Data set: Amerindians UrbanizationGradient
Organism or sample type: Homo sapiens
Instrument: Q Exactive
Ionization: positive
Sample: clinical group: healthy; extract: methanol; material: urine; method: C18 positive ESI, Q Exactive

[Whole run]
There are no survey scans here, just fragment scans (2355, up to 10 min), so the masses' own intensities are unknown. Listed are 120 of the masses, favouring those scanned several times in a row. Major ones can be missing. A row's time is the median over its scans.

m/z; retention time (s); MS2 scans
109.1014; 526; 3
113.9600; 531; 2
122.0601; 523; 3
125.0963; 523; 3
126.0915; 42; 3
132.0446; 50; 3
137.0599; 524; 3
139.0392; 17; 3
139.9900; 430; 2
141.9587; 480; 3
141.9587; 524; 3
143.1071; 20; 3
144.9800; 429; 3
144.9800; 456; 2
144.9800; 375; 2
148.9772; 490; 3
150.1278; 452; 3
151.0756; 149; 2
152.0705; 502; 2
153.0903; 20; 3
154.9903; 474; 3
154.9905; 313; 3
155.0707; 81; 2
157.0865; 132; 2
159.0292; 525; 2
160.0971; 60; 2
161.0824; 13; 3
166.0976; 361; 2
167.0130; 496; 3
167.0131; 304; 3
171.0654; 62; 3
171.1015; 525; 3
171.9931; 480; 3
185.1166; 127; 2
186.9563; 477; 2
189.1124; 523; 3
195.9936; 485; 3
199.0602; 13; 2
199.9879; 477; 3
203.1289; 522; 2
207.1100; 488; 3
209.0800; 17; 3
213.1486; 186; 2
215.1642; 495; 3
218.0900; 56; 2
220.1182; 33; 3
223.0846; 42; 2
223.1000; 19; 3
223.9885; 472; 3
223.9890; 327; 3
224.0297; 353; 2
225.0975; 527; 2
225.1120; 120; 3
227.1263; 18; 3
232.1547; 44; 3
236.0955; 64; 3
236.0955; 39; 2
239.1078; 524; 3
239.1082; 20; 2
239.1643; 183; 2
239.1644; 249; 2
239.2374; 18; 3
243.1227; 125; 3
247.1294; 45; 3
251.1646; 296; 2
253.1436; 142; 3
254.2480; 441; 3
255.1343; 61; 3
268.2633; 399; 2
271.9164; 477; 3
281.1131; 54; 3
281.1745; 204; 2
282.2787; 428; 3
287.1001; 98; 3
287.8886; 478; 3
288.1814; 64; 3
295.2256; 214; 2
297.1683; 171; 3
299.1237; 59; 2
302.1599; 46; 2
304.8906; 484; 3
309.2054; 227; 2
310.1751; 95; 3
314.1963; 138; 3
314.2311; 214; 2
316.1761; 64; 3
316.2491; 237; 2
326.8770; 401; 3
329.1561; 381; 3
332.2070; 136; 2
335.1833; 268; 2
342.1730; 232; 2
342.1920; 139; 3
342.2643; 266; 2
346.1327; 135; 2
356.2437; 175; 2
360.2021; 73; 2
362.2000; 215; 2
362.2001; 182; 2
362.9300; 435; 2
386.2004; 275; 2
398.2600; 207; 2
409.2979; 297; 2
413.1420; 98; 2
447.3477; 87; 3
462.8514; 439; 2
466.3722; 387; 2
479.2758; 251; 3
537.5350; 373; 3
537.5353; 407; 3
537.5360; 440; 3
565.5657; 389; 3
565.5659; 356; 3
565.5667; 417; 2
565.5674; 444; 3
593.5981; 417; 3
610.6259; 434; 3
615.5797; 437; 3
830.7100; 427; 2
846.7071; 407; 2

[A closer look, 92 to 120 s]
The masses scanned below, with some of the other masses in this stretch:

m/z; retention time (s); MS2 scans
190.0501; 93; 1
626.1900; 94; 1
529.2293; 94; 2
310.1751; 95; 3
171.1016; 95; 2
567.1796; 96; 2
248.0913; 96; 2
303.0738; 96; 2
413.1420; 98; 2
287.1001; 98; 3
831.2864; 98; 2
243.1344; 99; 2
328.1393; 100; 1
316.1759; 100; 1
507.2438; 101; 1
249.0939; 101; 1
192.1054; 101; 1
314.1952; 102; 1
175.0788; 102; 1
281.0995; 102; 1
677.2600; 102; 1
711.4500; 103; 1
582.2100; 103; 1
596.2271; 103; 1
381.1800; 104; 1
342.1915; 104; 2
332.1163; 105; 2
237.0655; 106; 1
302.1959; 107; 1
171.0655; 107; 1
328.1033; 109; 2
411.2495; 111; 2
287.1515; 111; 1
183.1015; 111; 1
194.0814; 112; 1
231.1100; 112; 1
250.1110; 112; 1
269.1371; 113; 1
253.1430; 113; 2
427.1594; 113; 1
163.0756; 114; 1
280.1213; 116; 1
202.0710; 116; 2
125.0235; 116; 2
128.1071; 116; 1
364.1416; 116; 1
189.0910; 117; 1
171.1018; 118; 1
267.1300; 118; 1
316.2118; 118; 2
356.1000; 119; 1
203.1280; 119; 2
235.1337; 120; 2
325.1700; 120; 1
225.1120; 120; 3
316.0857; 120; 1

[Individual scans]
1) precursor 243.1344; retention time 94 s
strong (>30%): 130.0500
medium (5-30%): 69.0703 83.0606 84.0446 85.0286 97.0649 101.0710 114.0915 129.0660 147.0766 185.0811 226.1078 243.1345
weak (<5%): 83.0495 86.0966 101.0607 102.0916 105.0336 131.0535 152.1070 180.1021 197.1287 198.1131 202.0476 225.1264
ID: Likely formula C11H18N2O4 ([M+H]+, ion C11H19N2O4+).

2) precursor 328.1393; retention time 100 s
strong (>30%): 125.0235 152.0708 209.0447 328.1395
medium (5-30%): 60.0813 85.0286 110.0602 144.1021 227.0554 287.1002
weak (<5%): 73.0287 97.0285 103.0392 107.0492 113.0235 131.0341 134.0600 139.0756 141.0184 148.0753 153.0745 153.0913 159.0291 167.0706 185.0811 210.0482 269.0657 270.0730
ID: Ion formula probably C15H22NO7+.

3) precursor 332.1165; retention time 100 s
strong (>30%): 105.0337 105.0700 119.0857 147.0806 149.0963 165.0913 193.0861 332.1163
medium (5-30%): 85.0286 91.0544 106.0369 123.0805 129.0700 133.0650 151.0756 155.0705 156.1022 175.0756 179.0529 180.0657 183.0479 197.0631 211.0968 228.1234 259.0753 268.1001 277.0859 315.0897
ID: Likely formula C14H21NO6S ([M+H]+, ion C14H22NO6S+).

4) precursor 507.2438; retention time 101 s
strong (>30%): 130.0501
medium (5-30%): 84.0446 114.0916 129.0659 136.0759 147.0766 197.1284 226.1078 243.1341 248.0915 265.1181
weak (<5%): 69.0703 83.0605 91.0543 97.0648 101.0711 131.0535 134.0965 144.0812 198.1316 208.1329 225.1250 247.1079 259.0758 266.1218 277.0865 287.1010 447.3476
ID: Comes out with scan 1, and together they fit one molecule, C11H18N2O4, as [M+H]+ there and [2M+Na]+ here. The ion is then C22H36N4NaO8+.

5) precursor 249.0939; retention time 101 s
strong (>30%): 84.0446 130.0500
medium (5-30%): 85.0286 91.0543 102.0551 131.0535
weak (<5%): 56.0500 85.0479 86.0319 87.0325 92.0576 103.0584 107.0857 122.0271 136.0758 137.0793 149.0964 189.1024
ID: Ion formula probably C13H14NO4+. What was isolated is the M+1 isotope of that ion.

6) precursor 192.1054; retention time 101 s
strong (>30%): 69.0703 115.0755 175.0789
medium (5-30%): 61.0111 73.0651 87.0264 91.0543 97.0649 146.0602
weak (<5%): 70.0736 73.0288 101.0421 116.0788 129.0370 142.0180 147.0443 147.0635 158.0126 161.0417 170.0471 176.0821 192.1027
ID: Ion formula C8H18NO2S+; adduct and structure open.

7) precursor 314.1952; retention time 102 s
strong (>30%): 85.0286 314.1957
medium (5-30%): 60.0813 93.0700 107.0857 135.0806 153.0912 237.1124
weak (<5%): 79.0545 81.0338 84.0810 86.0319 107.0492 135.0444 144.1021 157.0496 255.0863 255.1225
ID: Level 3: CAR 9:2;O | C16H27NO5 | [M+H]+. Only the carbons, unsaturation and extra oxygens of the chain are known.

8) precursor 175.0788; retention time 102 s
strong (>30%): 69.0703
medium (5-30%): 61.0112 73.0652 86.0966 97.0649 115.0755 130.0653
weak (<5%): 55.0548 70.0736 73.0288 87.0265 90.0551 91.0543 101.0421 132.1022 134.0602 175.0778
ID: Ion formula C8H15O2S+; adduct and structure open.

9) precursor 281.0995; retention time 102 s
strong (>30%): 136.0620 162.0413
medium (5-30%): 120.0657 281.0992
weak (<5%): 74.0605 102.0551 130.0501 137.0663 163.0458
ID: Tentatively 3-hydroxy-2-(7H-purin-6-ylcarbamoylamino)butanoic acid, CC(O)C(NC(=O)Nc1ncnc2nc[nH]c12)C(=O)O (C10H12N6O4, [M+H]+).
Chance of each structure for C10H12N6O4 [M+H]+:
  0.66 3-hydroxy-2-(7H-purin-6-ylcarbamoylamino)butanoic acid, CC(O)C(NC(=O)Nc1ncnc2nc[nH]c12)C(=O)O
  0.34 none of these

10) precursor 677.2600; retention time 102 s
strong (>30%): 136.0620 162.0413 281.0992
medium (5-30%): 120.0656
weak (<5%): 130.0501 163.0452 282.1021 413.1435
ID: Small ions: 162.0413 C6H4N5O+, 136.0620 C5H6N5+, 120.0656 C4H10NO3+.

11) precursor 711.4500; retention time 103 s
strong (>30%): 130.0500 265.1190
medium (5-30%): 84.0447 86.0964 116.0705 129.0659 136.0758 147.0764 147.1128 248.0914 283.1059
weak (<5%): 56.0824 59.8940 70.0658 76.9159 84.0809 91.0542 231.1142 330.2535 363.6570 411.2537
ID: Small ions: 147.1128 C6H15N2O2+, 147.0764 C5H11N2O3+, 130.0500 C5H8NO3+, 129.0659 C5H9N2O2+, 84.0447 C4H6NO+.

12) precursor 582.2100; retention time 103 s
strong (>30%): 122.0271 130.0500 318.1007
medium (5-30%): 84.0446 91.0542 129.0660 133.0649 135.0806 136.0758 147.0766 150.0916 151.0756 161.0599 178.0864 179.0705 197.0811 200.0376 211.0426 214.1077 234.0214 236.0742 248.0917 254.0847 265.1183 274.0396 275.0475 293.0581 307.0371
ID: Small ions: 147.0766 C5H11N2O3+, 130.0500 C5H8NO3+, 129.0660 C5H9N2O2+, 91.0542 C7H7+, 84.0446 C4H6NO+.

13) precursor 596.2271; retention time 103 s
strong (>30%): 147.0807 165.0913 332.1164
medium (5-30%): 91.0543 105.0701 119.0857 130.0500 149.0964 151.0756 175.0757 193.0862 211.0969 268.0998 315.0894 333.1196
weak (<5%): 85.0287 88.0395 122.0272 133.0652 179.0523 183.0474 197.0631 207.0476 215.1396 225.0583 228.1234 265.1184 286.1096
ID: Small ions: 149.0964 C10H13O+, 130.0500 C5H8NO3+, 119.0857 C9H11+, 105.0701 C8H9+, 91.0543 C7H7+.

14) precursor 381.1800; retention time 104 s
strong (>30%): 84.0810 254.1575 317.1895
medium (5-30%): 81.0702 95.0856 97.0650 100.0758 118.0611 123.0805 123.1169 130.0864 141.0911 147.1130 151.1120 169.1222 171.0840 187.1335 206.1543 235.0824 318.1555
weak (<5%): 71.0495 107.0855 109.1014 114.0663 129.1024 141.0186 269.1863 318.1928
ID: Small ions: 151.1120 C10H15O+, 147.1130 C6H15N2O2+, 95.0856 C7H11+, 84.0810 C5H10N+, 81.0702 C6H9+.

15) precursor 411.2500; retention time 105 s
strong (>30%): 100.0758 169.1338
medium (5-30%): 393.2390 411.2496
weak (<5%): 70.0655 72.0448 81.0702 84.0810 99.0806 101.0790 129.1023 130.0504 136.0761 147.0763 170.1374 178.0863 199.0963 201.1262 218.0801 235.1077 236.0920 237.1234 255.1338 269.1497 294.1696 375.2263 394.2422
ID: Ion formula probably C21H35N2O6+.

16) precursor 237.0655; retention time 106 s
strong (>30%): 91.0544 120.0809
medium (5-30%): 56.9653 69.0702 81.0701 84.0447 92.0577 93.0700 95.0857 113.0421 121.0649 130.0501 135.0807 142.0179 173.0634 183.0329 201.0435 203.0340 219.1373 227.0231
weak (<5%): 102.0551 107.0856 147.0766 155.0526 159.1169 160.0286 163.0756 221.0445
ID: Small ions: 130.0501 C5H8NO3+, 91.0544 C7H7+, 84.0447 C4H6NO+, 81.0701 C6H9+, 69.0702 C5H9+.

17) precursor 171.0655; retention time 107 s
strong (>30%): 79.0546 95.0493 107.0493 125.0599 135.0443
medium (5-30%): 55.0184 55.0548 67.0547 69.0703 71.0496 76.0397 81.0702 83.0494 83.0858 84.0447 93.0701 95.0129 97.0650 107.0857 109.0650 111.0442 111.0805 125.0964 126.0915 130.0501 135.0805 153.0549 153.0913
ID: Likely formula C8H10O4 ([M+H]+, ion C8H11O4+).

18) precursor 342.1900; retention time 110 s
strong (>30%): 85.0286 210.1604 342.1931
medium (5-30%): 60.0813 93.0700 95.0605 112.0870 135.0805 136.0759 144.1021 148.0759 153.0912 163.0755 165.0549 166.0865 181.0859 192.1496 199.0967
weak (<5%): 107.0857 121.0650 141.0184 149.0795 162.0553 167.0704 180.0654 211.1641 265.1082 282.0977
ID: Ion formula probably C17H28NO6+. This scan alone may not settle the call.

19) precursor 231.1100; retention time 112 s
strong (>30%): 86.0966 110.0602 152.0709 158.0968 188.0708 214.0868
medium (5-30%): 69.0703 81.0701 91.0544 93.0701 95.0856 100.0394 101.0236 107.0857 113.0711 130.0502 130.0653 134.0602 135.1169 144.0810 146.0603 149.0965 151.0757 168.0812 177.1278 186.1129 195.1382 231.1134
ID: Likely formula C13H14N2O2 ([M+H]+, ion C13H15N2O2+).

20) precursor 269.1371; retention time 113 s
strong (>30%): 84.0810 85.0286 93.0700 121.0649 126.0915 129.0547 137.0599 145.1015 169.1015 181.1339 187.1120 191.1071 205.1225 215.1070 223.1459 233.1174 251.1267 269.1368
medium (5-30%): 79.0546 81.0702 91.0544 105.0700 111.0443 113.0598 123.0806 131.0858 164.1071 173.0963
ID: Losses from the precursor: H2O to 251.1267, 2 H2O to 233.1174. Small ions: 169.1015 C13H13+, 145.1015 C11H13+, 126.0915 C7H12NO+, 85.0286 C4H5O2+, 84.0810 C5H10N+.

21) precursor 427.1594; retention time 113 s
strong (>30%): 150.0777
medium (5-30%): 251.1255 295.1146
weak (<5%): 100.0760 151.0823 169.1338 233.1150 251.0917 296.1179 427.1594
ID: Ion formula C18H28NaO10+; adduct and structure open. This ion alone may not settle the call. Some main peaks are unassigned, so the spectrum may be mixed.

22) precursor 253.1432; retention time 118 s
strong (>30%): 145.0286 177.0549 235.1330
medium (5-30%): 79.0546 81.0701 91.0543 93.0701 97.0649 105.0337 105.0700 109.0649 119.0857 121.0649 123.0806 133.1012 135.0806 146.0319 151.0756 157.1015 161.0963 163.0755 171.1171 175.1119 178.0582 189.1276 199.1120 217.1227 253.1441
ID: Likely formula C14H20O4 ([M+H]+, ion C14H21O4+).

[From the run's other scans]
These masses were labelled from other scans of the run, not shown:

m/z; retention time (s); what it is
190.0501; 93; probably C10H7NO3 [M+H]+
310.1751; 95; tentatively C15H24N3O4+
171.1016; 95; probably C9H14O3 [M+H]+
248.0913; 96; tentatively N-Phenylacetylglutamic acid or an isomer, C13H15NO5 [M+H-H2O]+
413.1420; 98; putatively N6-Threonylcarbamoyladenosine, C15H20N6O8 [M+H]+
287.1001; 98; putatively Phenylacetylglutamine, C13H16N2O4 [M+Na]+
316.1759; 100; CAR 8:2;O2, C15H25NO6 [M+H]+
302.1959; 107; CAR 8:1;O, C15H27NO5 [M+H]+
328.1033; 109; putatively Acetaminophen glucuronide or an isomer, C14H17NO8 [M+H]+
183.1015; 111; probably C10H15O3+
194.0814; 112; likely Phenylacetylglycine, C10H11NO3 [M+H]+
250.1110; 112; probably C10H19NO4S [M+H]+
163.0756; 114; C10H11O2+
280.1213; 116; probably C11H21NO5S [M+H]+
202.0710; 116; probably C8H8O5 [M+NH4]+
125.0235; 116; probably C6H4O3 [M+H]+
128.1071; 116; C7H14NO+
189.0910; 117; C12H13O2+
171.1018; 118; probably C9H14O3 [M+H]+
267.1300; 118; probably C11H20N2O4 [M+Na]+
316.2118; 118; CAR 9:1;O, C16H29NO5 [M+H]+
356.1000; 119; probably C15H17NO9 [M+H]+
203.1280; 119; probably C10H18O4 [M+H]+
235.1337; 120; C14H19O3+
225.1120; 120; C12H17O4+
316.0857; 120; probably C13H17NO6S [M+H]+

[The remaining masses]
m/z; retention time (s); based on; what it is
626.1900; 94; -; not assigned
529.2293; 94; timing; probably [2M+H]+ of the molecule that gives 287.1001 (putatively Phenylacetylglutamine)
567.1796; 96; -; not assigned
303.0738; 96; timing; probably [M+K]+ of the molecule that gives 287.1001 (putatively Phenylacetylglutamine)
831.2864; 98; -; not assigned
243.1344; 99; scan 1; probably C11H18N2O4 [M+H]+
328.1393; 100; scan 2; tentatively C15H22NO7+
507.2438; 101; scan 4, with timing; probably [2M+Na]+ of the molecule that gives 243.1344 (C11H18N2O4)
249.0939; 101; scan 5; perhaps an isotope peak of C13H14NO4+
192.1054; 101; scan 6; C8H18NO2S+
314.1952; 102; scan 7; CAR 9:2;O, C16H27NO5 [M+H]+
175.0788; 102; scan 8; C8H15O2S+
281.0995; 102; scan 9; tentatively 3-hydroxy-2-(7H-purin-6-ylcarbamoylamino)butanoic acid, C10H12N6O4 [M+H]+
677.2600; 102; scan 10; not assigned
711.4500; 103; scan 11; not assigned
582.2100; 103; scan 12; not assigned
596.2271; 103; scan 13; not assigned
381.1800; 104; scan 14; not assigned
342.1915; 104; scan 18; tentatively C17H28NO6+
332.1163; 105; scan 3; probably C14H21NO6S [M+H]+
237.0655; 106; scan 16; not assigned
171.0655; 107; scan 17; probably C8H10O4 [M+H]+
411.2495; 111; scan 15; tentatively C21H35N2O6+
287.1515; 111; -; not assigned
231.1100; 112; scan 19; probably C13H14N2O2 [M+H]+
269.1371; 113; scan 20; not assigned
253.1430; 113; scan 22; probably C14H20O4 [M+H]+
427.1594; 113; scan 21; probably C18H28NaO10+ (the spectrum may be mixed)
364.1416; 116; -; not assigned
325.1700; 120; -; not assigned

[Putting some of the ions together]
- At 98 s, 3 masses probably come from one molecule, putatively Phenylacetylglutamine (C13H16N2O4): 287.1001 [M+Na]+, 303.0738 [M+K]+ and 529.2293 [2M+H]+.
- At 99 s, 2 masses probably come from one molecule, C11H18N2O4: 243.1344 [M+H]+ and 507.2438 [2M+Na]+.